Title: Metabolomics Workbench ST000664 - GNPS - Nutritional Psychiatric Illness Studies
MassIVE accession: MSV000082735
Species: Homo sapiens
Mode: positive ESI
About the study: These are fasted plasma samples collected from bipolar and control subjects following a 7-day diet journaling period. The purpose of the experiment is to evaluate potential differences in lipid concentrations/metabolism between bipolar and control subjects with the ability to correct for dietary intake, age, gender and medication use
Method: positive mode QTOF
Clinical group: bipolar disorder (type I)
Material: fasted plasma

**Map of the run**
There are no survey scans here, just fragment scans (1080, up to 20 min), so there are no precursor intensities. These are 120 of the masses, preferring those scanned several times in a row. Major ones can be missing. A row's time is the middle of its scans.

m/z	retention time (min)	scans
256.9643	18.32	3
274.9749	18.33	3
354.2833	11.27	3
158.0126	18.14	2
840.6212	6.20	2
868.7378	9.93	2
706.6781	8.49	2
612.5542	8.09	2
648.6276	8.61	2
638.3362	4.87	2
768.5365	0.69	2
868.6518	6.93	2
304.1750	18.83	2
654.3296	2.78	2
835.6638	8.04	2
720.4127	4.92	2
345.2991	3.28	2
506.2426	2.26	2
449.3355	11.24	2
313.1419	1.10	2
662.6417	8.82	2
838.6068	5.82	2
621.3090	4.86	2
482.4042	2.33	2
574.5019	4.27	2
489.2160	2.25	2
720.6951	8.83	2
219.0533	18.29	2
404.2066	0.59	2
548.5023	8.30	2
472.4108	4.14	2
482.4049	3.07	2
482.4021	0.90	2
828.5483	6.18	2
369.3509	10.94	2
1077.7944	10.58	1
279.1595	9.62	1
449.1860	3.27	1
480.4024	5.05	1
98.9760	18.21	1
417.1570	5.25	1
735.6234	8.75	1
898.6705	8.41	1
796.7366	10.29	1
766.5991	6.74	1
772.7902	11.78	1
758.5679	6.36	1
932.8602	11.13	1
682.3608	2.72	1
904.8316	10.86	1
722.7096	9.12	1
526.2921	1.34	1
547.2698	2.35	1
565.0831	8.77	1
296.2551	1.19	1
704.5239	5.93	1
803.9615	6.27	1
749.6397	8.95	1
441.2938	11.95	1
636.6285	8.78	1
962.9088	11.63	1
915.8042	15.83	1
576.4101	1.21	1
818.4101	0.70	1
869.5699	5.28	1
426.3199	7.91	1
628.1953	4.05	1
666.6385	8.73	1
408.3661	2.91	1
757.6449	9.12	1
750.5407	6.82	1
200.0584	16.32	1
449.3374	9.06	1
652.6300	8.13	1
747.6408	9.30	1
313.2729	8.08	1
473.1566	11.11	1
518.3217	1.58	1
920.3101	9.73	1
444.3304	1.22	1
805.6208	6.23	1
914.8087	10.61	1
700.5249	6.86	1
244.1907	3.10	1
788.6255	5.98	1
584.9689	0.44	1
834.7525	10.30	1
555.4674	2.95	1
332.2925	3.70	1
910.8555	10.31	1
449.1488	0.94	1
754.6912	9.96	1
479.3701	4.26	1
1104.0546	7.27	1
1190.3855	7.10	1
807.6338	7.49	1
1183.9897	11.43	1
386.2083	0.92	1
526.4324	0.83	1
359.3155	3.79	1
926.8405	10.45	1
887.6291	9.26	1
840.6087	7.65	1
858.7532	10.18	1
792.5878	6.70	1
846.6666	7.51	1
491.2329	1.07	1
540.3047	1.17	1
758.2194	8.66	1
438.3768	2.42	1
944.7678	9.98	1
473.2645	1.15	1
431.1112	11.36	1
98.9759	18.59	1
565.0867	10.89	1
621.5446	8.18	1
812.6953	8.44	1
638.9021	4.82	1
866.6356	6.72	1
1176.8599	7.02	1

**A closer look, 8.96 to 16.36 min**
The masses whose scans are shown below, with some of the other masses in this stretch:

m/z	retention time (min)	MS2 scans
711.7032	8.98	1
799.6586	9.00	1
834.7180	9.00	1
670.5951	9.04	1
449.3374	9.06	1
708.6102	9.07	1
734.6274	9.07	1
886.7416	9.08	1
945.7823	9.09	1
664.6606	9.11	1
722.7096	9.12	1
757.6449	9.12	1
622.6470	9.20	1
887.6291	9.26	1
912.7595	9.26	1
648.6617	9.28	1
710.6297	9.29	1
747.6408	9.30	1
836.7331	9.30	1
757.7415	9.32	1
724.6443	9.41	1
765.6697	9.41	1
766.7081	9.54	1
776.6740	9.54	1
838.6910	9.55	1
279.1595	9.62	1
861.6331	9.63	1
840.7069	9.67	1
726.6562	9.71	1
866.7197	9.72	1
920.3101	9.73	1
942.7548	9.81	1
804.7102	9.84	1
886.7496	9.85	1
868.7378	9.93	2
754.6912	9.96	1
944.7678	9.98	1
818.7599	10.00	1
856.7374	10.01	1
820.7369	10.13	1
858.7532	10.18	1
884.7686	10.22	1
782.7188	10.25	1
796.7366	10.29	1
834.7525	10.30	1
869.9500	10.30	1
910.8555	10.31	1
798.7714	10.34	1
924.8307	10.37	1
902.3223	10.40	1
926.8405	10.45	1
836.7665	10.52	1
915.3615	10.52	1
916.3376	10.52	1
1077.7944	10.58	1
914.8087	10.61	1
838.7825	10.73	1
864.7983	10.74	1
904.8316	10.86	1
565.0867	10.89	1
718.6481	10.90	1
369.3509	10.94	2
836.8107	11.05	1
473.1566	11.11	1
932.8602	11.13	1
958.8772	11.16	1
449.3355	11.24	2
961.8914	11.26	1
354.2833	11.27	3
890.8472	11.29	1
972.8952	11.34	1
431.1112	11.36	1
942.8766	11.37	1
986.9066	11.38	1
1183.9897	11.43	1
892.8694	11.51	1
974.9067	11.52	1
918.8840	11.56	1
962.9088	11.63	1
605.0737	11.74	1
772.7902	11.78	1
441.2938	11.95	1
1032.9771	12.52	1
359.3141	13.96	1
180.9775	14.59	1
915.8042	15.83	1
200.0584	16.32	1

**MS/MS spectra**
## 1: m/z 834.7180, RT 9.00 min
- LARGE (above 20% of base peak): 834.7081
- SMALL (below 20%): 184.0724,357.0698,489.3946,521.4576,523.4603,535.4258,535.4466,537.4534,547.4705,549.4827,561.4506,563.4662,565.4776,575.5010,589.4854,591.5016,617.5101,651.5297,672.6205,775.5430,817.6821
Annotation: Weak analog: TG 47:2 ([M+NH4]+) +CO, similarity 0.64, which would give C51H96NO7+.

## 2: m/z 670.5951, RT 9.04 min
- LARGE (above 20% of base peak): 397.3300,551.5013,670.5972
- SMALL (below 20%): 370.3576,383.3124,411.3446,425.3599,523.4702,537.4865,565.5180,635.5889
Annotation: triacylglycerol; TG 37:0; C40H76O6; [M+NH4]+.
Annotated peaks: m/z 670.5972 precursor | m/z 565.5180 C36H69O4+ | m/z 551.5013 C35H67O4+ | m/z 537.4865 C34H65O4+ | m/z 523.4702 C33H63O4+ | m/z 425.3599 C26H49O4+ | m/z 411.3446 C25H47O4+ | m/z 397.3300 C24H45O4+

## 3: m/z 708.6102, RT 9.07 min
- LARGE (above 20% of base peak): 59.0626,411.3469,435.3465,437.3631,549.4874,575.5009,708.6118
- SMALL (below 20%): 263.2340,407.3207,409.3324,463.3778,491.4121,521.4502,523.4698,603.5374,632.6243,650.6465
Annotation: triacylglycerol; TG 40:2; C43H78O6; [M+NH4]+. Sum composition; the individual chains are not resolved.
Annotated peaks: m/z 708.6118 precursor | m/z 575.5009 C37H67O4+ | m/z 549.4874 C35H65O4+ | m/z 523.4698 C33H63O4+ | m/z 491.4121 C31H55O4+ | m/z 463.3778 C29H51O4+ | m/z 437.3631 C27H49O4+ | m/z 435.3465 C27H47O4+ | m/z 411.3469 C25H47O4+ | m/z 409.3324 C25H45O4+

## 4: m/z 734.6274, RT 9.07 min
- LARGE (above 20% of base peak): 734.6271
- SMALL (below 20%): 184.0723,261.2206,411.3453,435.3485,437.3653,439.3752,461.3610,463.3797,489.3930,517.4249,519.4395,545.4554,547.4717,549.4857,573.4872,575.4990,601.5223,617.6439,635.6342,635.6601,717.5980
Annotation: The ion is C45H84NO6+. Estimated probability 1.00. Likely class: Glycerolipids.
Annotated peaks: m/z 734.6271 precursor | m/z 717.5980 C45H81O6+ | m/z 635.6342 C42H83O3+ | m/z 573.4872 C37H65O4+ | m/z 549.4857 C35H65O4+ | m/z 547.4717 C35H63O4+ | m/z 545.4554 C35H61O4+ | m/z 519.4395 C33H59O4+ | m/z 517.4249 C33H57O4+ | m/z 489.3930 C31H53O4+ | m/z 463.3797 C29H51O4+ | m/z 461.3610 C29H49O4+ | m/z 439.3752 C27H51O4+ | m/z 435.3485 C27H47O4+ | m/z 411.3453 C25H47O4+ | m/z 261.2206 C18H29O+

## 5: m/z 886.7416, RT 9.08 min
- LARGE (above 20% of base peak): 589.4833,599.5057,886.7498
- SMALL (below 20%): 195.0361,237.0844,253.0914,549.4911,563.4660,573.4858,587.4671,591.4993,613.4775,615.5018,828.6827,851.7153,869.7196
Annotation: Ion formula probably C55H100NO7+.
Annotated peaks: m/z 886.7498 precursor | m/z 869.7196 C55H97O7+ | m/z 851.7153 C55H95O6+ | m/z 599.5057 C39H67O4+ | m/z 591.4993 C37H67O5+ | m/z 589.4833 C37H65O5+ | m/z 587.4671 C37H63O5+ | m/z 573.4858 C37H65O4+ | m/z 563.4660 C35H63O5+

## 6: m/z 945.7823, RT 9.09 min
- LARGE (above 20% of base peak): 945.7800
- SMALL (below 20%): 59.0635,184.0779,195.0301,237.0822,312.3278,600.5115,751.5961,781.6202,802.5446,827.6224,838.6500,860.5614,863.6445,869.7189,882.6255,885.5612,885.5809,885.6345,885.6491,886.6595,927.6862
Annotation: Ion formula probably C57H105N2O8+. Another ion of the same compound would help confirm this.

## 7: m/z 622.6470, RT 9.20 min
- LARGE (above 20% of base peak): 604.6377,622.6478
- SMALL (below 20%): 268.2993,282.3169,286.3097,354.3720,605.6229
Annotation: C41H84NO2+; most likely C41H83NO2 as [M+H]+. No structure assigned. Estimated probability 0.99. Likely class: Fatty Acyls.
Annotated peaks: m/z 622.6478 precursor | m/z 605.6229 C41H81O2+ | m/z 604.6377 C41H82NO+ | m/z 354.3720 C23H48NO+ | m/z 286.3097 C18H40NO+ | m/z 282.3169 C19H40N+ | m/z 268.2993 C18H38N+
Possible structures for C41H83NO2 [M+H]+ (probability): CCCCCCCCCCCCCCCCCCCCCCC(=O)NC(C)C(O)CCCCCCCCCCCCCCC (in silico) (0.19) | not listed (0.81)

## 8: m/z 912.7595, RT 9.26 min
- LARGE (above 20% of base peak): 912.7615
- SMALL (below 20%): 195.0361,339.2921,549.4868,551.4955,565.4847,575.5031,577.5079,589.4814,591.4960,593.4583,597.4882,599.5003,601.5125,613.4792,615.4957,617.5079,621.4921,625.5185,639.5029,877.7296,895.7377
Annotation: The ion is C57H102NO7+. Estimated probability 1.00. Likely class: Glycerolipids.
Annotated peaks: m/z 912.7615 precursor | m/z 895.7377 C57H99O7+ | m/z 877.7296 C57H97O6+ | m/z 639.5029 C37H69NO7+• | m/z 625.5185 C41H69O4+ | m/z 615.4957 C39H67O5+ | m/z 613.4792 C39H65O5+ | m/z 599.5003 C39H67O4+ | m/z 597.4882 C39H65O4+ | m/z 591.4960 C37H67O5+ | m/z 589.4814 C37H65O5+ | m/z 575.5031 C37H67O4+ | m/z 549.4868 C35H65O4+

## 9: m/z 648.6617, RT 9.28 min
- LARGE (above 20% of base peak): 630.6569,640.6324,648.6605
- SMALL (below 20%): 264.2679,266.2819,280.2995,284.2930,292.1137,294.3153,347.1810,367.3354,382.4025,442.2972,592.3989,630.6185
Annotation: Ion formula probably C43H86NO2+.

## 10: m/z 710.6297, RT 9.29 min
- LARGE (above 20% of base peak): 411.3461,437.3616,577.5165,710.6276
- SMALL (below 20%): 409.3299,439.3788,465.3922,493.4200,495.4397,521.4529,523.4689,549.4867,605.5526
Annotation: Level 3: TG 40:1 | C43H80O6 | [M+NH4]+. Sum composition; the individual chains are not resolved.
Annotated peaks: m/z 710.6276 precursor | m/z 577.5165 C37H69O4+ | m/z 549.4867 C35H65O4+ | m/z 523.4689 C33H63O4+ | m/z 521.4529 C33H61O4+ | m/z 495.4397 C31H59O4+ | m/z 465.3922 C29H53O4+ | m/z 439.3788 C27H51O4+ | m/z 437.3616 C27H49O4+ | m/z 411.3461 C25H47O4+ | m/z 409.3299 C25H45O4+

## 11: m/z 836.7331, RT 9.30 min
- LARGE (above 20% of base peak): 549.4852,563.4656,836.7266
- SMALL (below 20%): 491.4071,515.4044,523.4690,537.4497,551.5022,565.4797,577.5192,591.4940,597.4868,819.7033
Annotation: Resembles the [M+NH4]+ spectrum of TG 47:1 (m/z 808.7389); the precursor differs by +CO. (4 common, 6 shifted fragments) So [M+NH4]+ of C51H94O7. The link is tentative.
Annotated peaks: m/z 836.7266 precursor | m/z 577.5192 C37H69O4+ | m/z 565.4797 C35H65O5+ | m/z 563.4656 C35H63O5+ | m/z 551.5022 C35H67O4+ | m/z 549.4852 C35H65O4+ | m/z 537.4497 C33H61O5+ | m/z 523.4690 C33H63O4+

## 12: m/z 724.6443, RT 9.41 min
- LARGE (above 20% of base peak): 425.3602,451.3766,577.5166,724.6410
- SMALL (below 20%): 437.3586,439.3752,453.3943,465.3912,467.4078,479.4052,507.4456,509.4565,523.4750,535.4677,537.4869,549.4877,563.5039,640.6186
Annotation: Level 3: TG 41:1 | C44H82O6 | [M+NH4]+. Sum composition; the individual chains are not resolved.
Annotated peaks: m/z 724.6410 precursor | m/z 577.5166 C37H69O4+ | m/z 563.5039 C36H67O4+ | m/z 549.4877 C35H65O4+ | m/z 537.4869 C34H65O4+ | m/z 523.4750 C33H63O4+ | m/z 509.4565 C32H61O4+ | m/z 467.4078 C29H55O4+ | m/z 465.3912 C29H53O4+ | m/z 453.3943 C28H53O4+ | m/z 451.3766 C28H51O4+ | m/z 439.3752 C27H51O4+ | m/z 425.3602 C26H49O4+

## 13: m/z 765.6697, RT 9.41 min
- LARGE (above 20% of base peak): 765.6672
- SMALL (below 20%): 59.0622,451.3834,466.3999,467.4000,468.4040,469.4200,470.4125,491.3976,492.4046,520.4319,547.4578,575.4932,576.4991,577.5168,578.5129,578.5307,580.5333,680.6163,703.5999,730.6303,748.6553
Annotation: The ion is C46H89N2O6+. Another ion of the same compound would help confirm this. Estimated probability 0.92.
Annotated peaks: m/z 765.6672 precursor | m/z 730.6303 C46H84NO5+ | m/z 703.5999 C43H79N2O5+ | m/z 680.6163 C42H82NO5+ | m/z 578.5129 C36H68NO4+ | m/z 576.4991 C36H66NO4+ | m/z 547.4578 C34H61NO4+• | m/z 492.4046 C30H54NO4+ | m/z 491.3976 C30H53NO4+• | m/z 468.4040 C28H54NO4+

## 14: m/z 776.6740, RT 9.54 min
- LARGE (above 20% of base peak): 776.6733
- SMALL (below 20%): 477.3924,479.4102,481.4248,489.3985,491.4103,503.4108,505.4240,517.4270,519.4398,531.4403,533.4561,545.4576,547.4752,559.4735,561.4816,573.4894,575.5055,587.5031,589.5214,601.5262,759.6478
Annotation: triacylglycerol; TG 45:3; C48H86O6; [M+NH4]+. Only the total of carbons and double bonds is known.
Annotated peaks: m/z 776.6733 precursor | m/z 759.6478 C48H87O6+ | m/z 589.5214 C38H69O4+ | m/z 587.5031 C38H67O4+ | m/z 575.5055 C37H67O4+ | m/z 573.4894 C37H65O4+ | m/z 559.4735 C36H63O4+ | m/z 545.4576 C35H61O4+ | m/z 533.4561 C34H61O4+ | m/z 531.4403 C34H59O4+ | m/z 519.4398 C33H59O4+ | m/z 517.4270 C33H57O4+ | m/z 505.4240 C32H57O4+ | m/z 503.4108 C32H55O4+ | m/z 491.4103 C31H55O4+ | m/z 481.4248 C30H57O4+ | m/z 479.4102 C30H55O4+ | m/z 477.3924 C30H53O4+

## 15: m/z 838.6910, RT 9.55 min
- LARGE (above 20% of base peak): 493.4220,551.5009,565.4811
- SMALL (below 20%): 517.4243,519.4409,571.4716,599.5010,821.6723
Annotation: C53H92NO6+; most likely C53H88O6 as [M+NH4]+. No structure assigned. Estimated probability 0.95. Likely class: Glycerolipids.
Annotated peaks: m/z 599.5010 C39H67O4+ | m/z 571.4716 C37H63O4+ | m/z 565.4811 C35H65O5+ | m/z 551.5009 C35H67O4+ | m/z 519.4409 C33H59O4+ | m/z 517.4243 C33H57O4+ | m/z 493.4220 C31H57O4+

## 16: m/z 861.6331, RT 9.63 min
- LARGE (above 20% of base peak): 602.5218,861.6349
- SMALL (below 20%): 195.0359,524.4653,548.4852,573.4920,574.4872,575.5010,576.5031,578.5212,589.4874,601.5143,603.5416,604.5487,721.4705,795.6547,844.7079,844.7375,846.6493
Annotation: Ion formula probably C53H90KO6+.
Annotated peaks: m/z 861.6349 precursor | m/z 602.5218 C41H71K+• | m/z 576.5031 C39H69K+• | m/z 575.5010 C37H67O4+ | m/z 574.4872 C39H67K+•

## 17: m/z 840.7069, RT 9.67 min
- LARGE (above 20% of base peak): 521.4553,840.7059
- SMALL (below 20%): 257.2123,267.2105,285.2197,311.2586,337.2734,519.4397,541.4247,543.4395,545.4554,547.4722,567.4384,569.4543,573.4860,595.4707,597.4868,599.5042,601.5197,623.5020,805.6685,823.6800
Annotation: [M+NH4]+ of TG 50:6, C53H90O6 (rule-based lipid annotation). Only the total of carbons and double bonds is known.
Annotated peaks: m/z 840.7059 precursor | m/z 823.6800 C53H91O6+ | m/z 805.6685 C53H89O5+ | m/z 623.5020 C41H67O4+ | m/z 601.5197 C39H69O4+ | m/z 599.5042 C39H67O4+ | m/z 597.4868 C39H65O4+ | m/z 595.4707 C39H63O4+ | m/z 573.4860 C37H65O4+ | m/z 569.4543 C37H61O4+ | m/z 567.4384 C37H59O4+ | m/z 547.4722 C35H63O4+ | m/z 545.4554 C35H61O4+ | m/z 543.4395 C35H59O4+ | m/z 541.4247 C35H57O4+ | m/z 521.4553 C33H61O4+ | m/z 519.4397 C33H59O4+ | m/z 337.2734 C21H37O3+ | m/z 311.2586 C19H35O3+ | m/z 285.2197 C20H29O+ | m/z 267.2105 C20H27+ | m/z 257.2123 C15H29O3+

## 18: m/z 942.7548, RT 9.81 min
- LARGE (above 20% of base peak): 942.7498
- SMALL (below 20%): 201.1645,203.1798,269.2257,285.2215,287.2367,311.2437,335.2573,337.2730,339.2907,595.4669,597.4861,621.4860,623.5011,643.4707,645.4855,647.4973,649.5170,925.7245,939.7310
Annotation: Level 3: TG 58:11 | C61H96O6 | [M+NH4]+. Sum composition; the individual chains are not resolved.
Annotated peaks: m/z 942.7498 precursor | m/z 925.7245 C61H97O6+ | m/z 649.5170 C43H69O4+ | m/z 645.4855 C43H65O4+ | m/z 643.4707 C43H63O4+ | m/z 623.5011 C41H67O4+ | m/z 621.4860 C41H65O4+ | m/z 597.4861 C39H65O4+ | m/z 339.2907 C21H39O3+ | m/z 337.2730 C21H37O3+ | m/z 335.2573 C21H35O3+ | m/z 287.2367 C20H31O+ | m/z 285.2215 C20H29O+ | m/z 269.2257 C20H29+ | m/z 203.1798 C15H23+ | m/z 201.1645 C15H21+

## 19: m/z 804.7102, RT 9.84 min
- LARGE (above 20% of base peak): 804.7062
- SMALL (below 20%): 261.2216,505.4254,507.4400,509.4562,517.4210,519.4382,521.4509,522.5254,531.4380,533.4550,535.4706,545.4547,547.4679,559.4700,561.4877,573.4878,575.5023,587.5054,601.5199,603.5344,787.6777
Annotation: Lipid: TG 47:3 (C50H90O6, [M+NH4]+).
Annotated peaks: m/z 804.7062 precursor | m/z 787.6777 C50H91O6+ | m/z 603.5344 C39H71O4+ | m/z 601.5199 C39H69O4+ | m/z 587.5054 C38H67O4+ | m/z 575.5023 C37H67O4+ | m/z 573.4878 C37H65O4+ | m/z 561.4877 C36H65O4+ | m/z 559.4700 C36H63O4+ | m/z 545.4547 C35H61O4+ | m/z 535.4706 C34H63O4+ | m/z 533.4550 C34H61O4+ | m/z 531.4380 C34H59O4+ | m/z 522.5254 C34H68NO2+ | m/z 519.4382 C33H59O4+ | m/z 509.4562 C32H61O4+ | m/z 507.4400 C32H59O4+ | m/z 505.4254 C32H57O4+ | m/z 261.2216 C18H29O+

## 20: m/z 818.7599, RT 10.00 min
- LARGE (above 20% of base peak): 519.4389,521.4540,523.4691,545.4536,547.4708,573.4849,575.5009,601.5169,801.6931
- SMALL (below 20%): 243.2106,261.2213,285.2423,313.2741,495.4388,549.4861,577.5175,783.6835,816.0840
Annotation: Ion formula probably C52H100NO5+.
Annotated peaks: m/z 577.5175 C37H69O4+ | m/z 575.5009 C37H67O4+ | m/z 549.4861 C35H65O4+ | m/z 547.4708 C35H63O4+ | m/z 523.4691 C33H63O4+ | m/z 521.4540 C33H61O4+ | m/z 519.4389 C33H59O4+ | m/z 495.4388 C31H59O4+ | m/z 313.2741 C19H37O3+ | m/z 285.2423 C17H33O3+ | m/z 261.2213 C18H29O+ | m/z 243.2106 C18H27+

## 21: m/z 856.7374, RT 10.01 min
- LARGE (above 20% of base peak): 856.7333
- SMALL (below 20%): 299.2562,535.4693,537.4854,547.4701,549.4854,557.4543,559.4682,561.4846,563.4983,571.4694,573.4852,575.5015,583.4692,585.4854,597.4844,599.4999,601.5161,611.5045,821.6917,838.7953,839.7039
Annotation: The ion is C54H98NO6+. Estimated probability 1.00. Likely class: Glycerolipids.
Annotated peaks: m/z 856.7333 precursor | m/z 611.5045 C40H67O4+ | m/z 601.5161 C39H69O4+ | m/z 599.4999 C39H67O4+ | m/z 597.4844 C39H65O4+ | m/z 585.4854 C38H65O4+ | m/z 583.4692 C38H63O4+ | m/z 575.5015 C37H67O4+ | m/z 573.4852 C37H65O4+ | m/z 571.4694 C37H63O4+ | m/z 561.4846 C36H65O4+ | m/z 559.4682 C36H63O4+ | m/z 557.4543 C36H61O4+ | m/z 549.4854 C35H65O4+ | m/z 547.4701 C35H63O4+ | m/z 537.4854 C34H65O4+ | m/z 535.4693 C34H63O4+ | m/z 299.2562 C18H35O3+

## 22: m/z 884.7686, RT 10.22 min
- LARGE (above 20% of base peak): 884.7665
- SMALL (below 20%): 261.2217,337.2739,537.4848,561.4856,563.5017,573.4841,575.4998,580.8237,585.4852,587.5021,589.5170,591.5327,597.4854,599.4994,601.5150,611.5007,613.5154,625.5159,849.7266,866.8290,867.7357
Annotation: The ion is C56H102NO6+. Estimated probability 0.99. Likely class: Glycerolipids.
Annotated peaks: m/z 884.7665 precursor | m/z 625.5159 C41H69O4+ | m/z 613.5154 C40H69O4+ | m/z 611.5007 C40H67O4+ | m/z 601.5150 C39H69O4+ | m/z 599.4994 C39H67O4+ | m/z 597.4854 C39H65O4+ | m/z 591.5327 C38H71O4+ | m/z 589.5170 C38H69O4+ | m/z 587.5021 C38H67O4+ | m/z 585.4852 C38H65O4+ | m/z 575.4998 C37H67O4+ | m/z 573.4841 C37H65O4+ | m/z 563.5017 C36H67O4+ | m/z 561.4856 C36H65O4+ | m/z 537.4848 C34H65O4+ | m/z 337.2739 C21H37O3+ | m/z 261.2217 C18H29O+

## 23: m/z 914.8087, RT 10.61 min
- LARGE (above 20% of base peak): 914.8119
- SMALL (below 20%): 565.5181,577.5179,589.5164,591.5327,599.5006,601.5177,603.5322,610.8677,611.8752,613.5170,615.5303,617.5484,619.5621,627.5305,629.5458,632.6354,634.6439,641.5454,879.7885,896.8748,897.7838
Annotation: Ion formula probably C58H108NO6+.
Annotated peaks: m/z 914.8119 precursor | m/z 634.6439 C46H82+• | m/z 632.6354 C42H82NO2+ | m/z 629.5458 C41H73O4+ | m/z 627.5305 C41H71O4+ | m/z 619.5621 C40H75O4+ | m/z 617.5484 C40H73O4+ | m/z 615.5303 C40H71O4+ | m/z 613.5170 C40H69O4+ | m/z 603.5322 C39H71O4+ | m/z 601.5177 C39H69O4+ | m/z 599.5006 C39H67O4+ | m/z 591.5327 C38H71O4+ | m/z 589.5164 C38H69O4+ | m/z 577.5179 C37H69O4+ | m/z 565.5181 C36H69O4+

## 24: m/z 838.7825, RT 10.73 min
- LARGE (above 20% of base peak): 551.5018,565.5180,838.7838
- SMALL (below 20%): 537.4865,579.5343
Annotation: triacylglycerol; TG 49:0; C52H100O6; [M+NH4]+.
Annotated peaks: m/z 838.7838 precursor | m/z 579.5343 C37H71O4+ | m/z 565.5180 C36H69O4+ | m/z 551.5018 C35H67O4+ | m/z 537.4865 C34H65O4+

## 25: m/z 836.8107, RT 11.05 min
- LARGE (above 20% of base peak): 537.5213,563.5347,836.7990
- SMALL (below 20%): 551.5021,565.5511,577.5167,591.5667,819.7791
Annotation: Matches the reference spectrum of TG O-50:1: C53H102O5, ion [M+NH4]+. Sum composition; the individual chains are not resolved. Belongs to ether triacylglycerol.
Annotated peaks: m/z 836.7990 precursor | m/z 819.7791 C53H103O5+ | m/z 551.5021 C35H67O4+ | m/z 537.5213 C35H69O3+

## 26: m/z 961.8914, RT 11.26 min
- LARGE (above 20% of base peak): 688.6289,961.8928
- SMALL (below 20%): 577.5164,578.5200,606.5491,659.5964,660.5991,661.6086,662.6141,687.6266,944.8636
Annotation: Ion formula probably C61H118NO6+. The selected precursor is its M+1 isotope peak.

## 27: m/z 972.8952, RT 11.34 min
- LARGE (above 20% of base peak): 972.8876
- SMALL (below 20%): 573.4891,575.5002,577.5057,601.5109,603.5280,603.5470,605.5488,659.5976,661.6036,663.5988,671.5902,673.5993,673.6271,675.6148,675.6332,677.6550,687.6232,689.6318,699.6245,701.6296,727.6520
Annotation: The ion is C62H118NO6+.

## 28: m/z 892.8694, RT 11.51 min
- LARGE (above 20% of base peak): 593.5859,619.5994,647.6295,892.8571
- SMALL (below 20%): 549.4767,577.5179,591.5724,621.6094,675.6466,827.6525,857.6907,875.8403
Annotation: Ion formula probably C57H114NO5+.
Annotated peaks: m/z 875.8403 C57H111O5+ | m/z 647.6295 C43H83O3+ | m/z 619.5994 C41H79O3+ | m/z 593.5859 C39H77O3+ | m/z 591.5724 C39H75O3+

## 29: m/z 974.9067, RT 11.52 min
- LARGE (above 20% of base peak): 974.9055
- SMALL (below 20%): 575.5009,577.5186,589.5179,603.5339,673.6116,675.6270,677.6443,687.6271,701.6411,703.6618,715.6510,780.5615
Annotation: triacylglycerol; TG 59:2; C62H116O6; [M+NH4]+. Only the total of carbons and double bonds is known.
Annotated peaks: m/z 974.9055 precursor | m/z 703.6618 C46H87O4+ | m/z 701.6411 C46H85O4+ | m/z 687.6271 C45H83O4+ | m/z 677.6443 C44H85O4+ | m/z 675.6270 C44H83O4+ | m/z 673.6116 C44H81O4+ | m/z 603.5339 C39H71O4+ | m/z 589.5179 C38H69O4+ | m/z 577.5186 C37H69O4+ | m/z 575.5009 C37H67O4+

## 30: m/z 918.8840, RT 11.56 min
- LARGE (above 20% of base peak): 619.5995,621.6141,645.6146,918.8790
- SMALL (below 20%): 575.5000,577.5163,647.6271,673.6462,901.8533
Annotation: Ion formula probably C59H116NO5+.
Annotated peaks: m/z 918.8790 precursor | m/z 901.8533 C59H113O5+ | m/z 673.6462 C45H85O3+ | m/z 645.6146 C43H81O3+ | m/z 621.6141 C41H81O3+ | m/z 619.5995 C41H79O3+ | m/z 577.5163 C37H69O4+

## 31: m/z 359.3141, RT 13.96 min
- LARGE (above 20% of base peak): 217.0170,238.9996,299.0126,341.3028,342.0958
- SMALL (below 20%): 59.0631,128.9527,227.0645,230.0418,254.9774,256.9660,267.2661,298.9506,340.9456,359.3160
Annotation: The ion is C21H43O4+.

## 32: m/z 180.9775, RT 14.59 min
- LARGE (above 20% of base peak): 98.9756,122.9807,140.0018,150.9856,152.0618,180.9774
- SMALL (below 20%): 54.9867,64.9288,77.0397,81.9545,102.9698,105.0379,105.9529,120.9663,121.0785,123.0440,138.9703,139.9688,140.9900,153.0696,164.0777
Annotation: Reads as inorganic or metal-containing ion. Estimated probability 0.80.

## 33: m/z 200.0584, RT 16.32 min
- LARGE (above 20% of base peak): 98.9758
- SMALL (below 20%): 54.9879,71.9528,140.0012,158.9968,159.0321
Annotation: Probably not a sample metabolite as such: calcium adduct ion, CaC7H14NO3+. Estimated probability 0.58.

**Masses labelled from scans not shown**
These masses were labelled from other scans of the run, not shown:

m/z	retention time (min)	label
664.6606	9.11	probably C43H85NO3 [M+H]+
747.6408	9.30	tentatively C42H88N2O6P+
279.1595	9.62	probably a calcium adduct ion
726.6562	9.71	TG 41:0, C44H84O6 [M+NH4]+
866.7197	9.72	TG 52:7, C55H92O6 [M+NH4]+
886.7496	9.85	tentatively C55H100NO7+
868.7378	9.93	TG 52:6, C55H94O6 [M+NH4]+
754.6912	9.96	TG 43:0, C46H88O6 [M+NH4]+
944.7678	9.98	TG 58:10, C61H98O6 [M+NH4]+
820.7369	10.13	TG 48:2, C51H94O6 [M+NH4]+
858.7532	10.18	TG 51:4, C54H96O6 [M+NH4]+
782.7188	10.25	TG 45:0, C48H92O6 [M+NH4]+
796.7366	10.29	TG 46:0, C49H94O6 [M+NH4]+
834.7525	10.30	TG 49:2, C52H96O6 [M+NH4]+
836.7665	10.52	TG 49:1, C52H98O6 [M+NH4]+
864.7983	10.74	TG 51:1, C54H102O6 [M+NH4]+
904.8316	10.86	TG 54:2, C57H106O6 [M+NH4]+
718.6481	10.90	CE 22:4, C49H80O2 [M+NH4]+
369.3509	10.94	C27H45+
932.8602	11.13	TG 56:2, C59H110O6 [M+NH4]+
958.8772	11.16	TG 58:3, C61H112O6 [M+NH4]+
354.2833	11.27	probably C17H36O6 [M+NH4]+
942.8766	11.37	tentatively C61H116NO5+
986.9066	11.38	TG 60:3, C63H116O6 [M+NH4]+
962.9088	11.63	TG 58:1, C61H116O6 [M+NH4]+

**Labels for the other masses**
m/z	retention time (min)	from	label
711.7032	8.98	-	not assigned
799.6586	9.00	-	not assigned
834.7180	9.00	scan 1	not assigned
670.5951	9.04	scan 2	TG 37:0, C40H76O6 [M+NH4]+
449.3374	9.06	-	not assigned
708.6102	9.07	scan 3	TG 40:2, C43H78O6 [M+NH4]+
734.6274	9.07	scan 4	C45H84NO6+
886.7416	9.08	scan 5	tentatively C55H100NO7+
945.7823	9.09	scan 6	tentatively C57H105N2O8+
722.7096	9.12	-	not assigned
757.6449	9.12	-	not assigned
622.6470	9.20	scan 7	probably C41H83NO2 [M+H]+
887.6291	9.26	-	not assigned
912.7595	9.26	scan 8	C57H102NO7+
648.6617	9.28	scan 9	tentatively C43H86NO2+
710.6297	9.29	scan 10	TG 40:1, C43H80O6 [M+NH4]+
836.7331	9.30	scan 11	probably C51H94O7 [M+NH4]+
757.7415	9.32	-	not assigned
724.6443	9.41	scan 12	TG 41:1, C44H82O6 [M+NH4]+
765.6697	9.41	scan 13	probably C46H89N2O6+
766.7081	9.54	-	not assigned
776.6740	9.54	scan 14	TG 45:3, C48H86O6 [M+NH4]+
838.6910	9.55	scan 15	probably C53H88O6 [M+NH4]+
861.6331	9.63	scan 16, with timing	probably [M+K]+ of the molecule that gives 840.7069 (TG 50:6)
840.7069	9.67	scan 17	TG 50:6, C53H90O6 [M+NH4]+
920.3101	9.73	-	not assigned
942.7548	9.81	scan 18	TG 58:11, C61H96O6 [M+NH4]+
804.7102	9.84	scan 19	TG 47:3, C50H90O6 [M+NH4]+
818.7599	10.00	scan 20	tentatively C52H100NO5+
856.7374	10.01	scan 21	C54H98NO6+
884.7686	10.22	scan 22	C56H102NO6+
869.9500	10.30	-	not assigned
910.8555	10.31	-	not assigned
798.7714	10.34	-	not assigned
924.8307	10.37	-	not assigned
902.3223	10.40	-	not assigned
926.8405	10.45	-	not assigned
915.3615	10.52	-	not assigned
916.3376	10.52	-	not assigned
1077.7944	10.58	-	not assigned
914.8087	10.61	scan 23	tentatively C58H108NO6+
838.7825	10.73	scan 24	TG 49:0, C52H100O6 [M+NH4]+
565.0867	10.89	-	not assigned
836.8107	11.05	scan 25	putatively TG O-50:1, C53H102O5 [M+NH4]+
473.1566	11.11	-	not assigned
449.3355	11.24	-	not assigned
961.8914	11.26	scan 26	perhaps an isotope peak of C61H118NO6+
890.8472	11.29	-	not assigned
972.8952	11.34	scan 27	probably C62H118NO6+
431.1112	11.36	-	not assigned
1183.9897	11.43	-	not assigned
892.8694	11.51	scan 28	tentatively C57H114NO5+
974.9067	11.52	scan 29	TG 59:2, C62H116O6 [M+NH4]+
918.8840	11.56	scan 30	tentatively C59H116NO5+
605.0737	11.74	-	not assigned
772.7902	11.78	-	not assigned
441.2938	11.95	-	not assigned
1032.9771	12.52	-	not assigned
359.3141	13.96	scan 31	probably C21H43O4+
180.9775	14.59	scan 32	probably an inorganic or metal-containing ion
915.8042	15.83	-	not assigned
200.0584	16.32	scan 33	probably a calcium adduct ion

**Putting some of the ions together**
- At 9.67 min, 2 masses probably come from one molecule, TG 50:6 (C53H90O6): 840.7069 [M+NH4]+ and 861.6331 [M+K]+.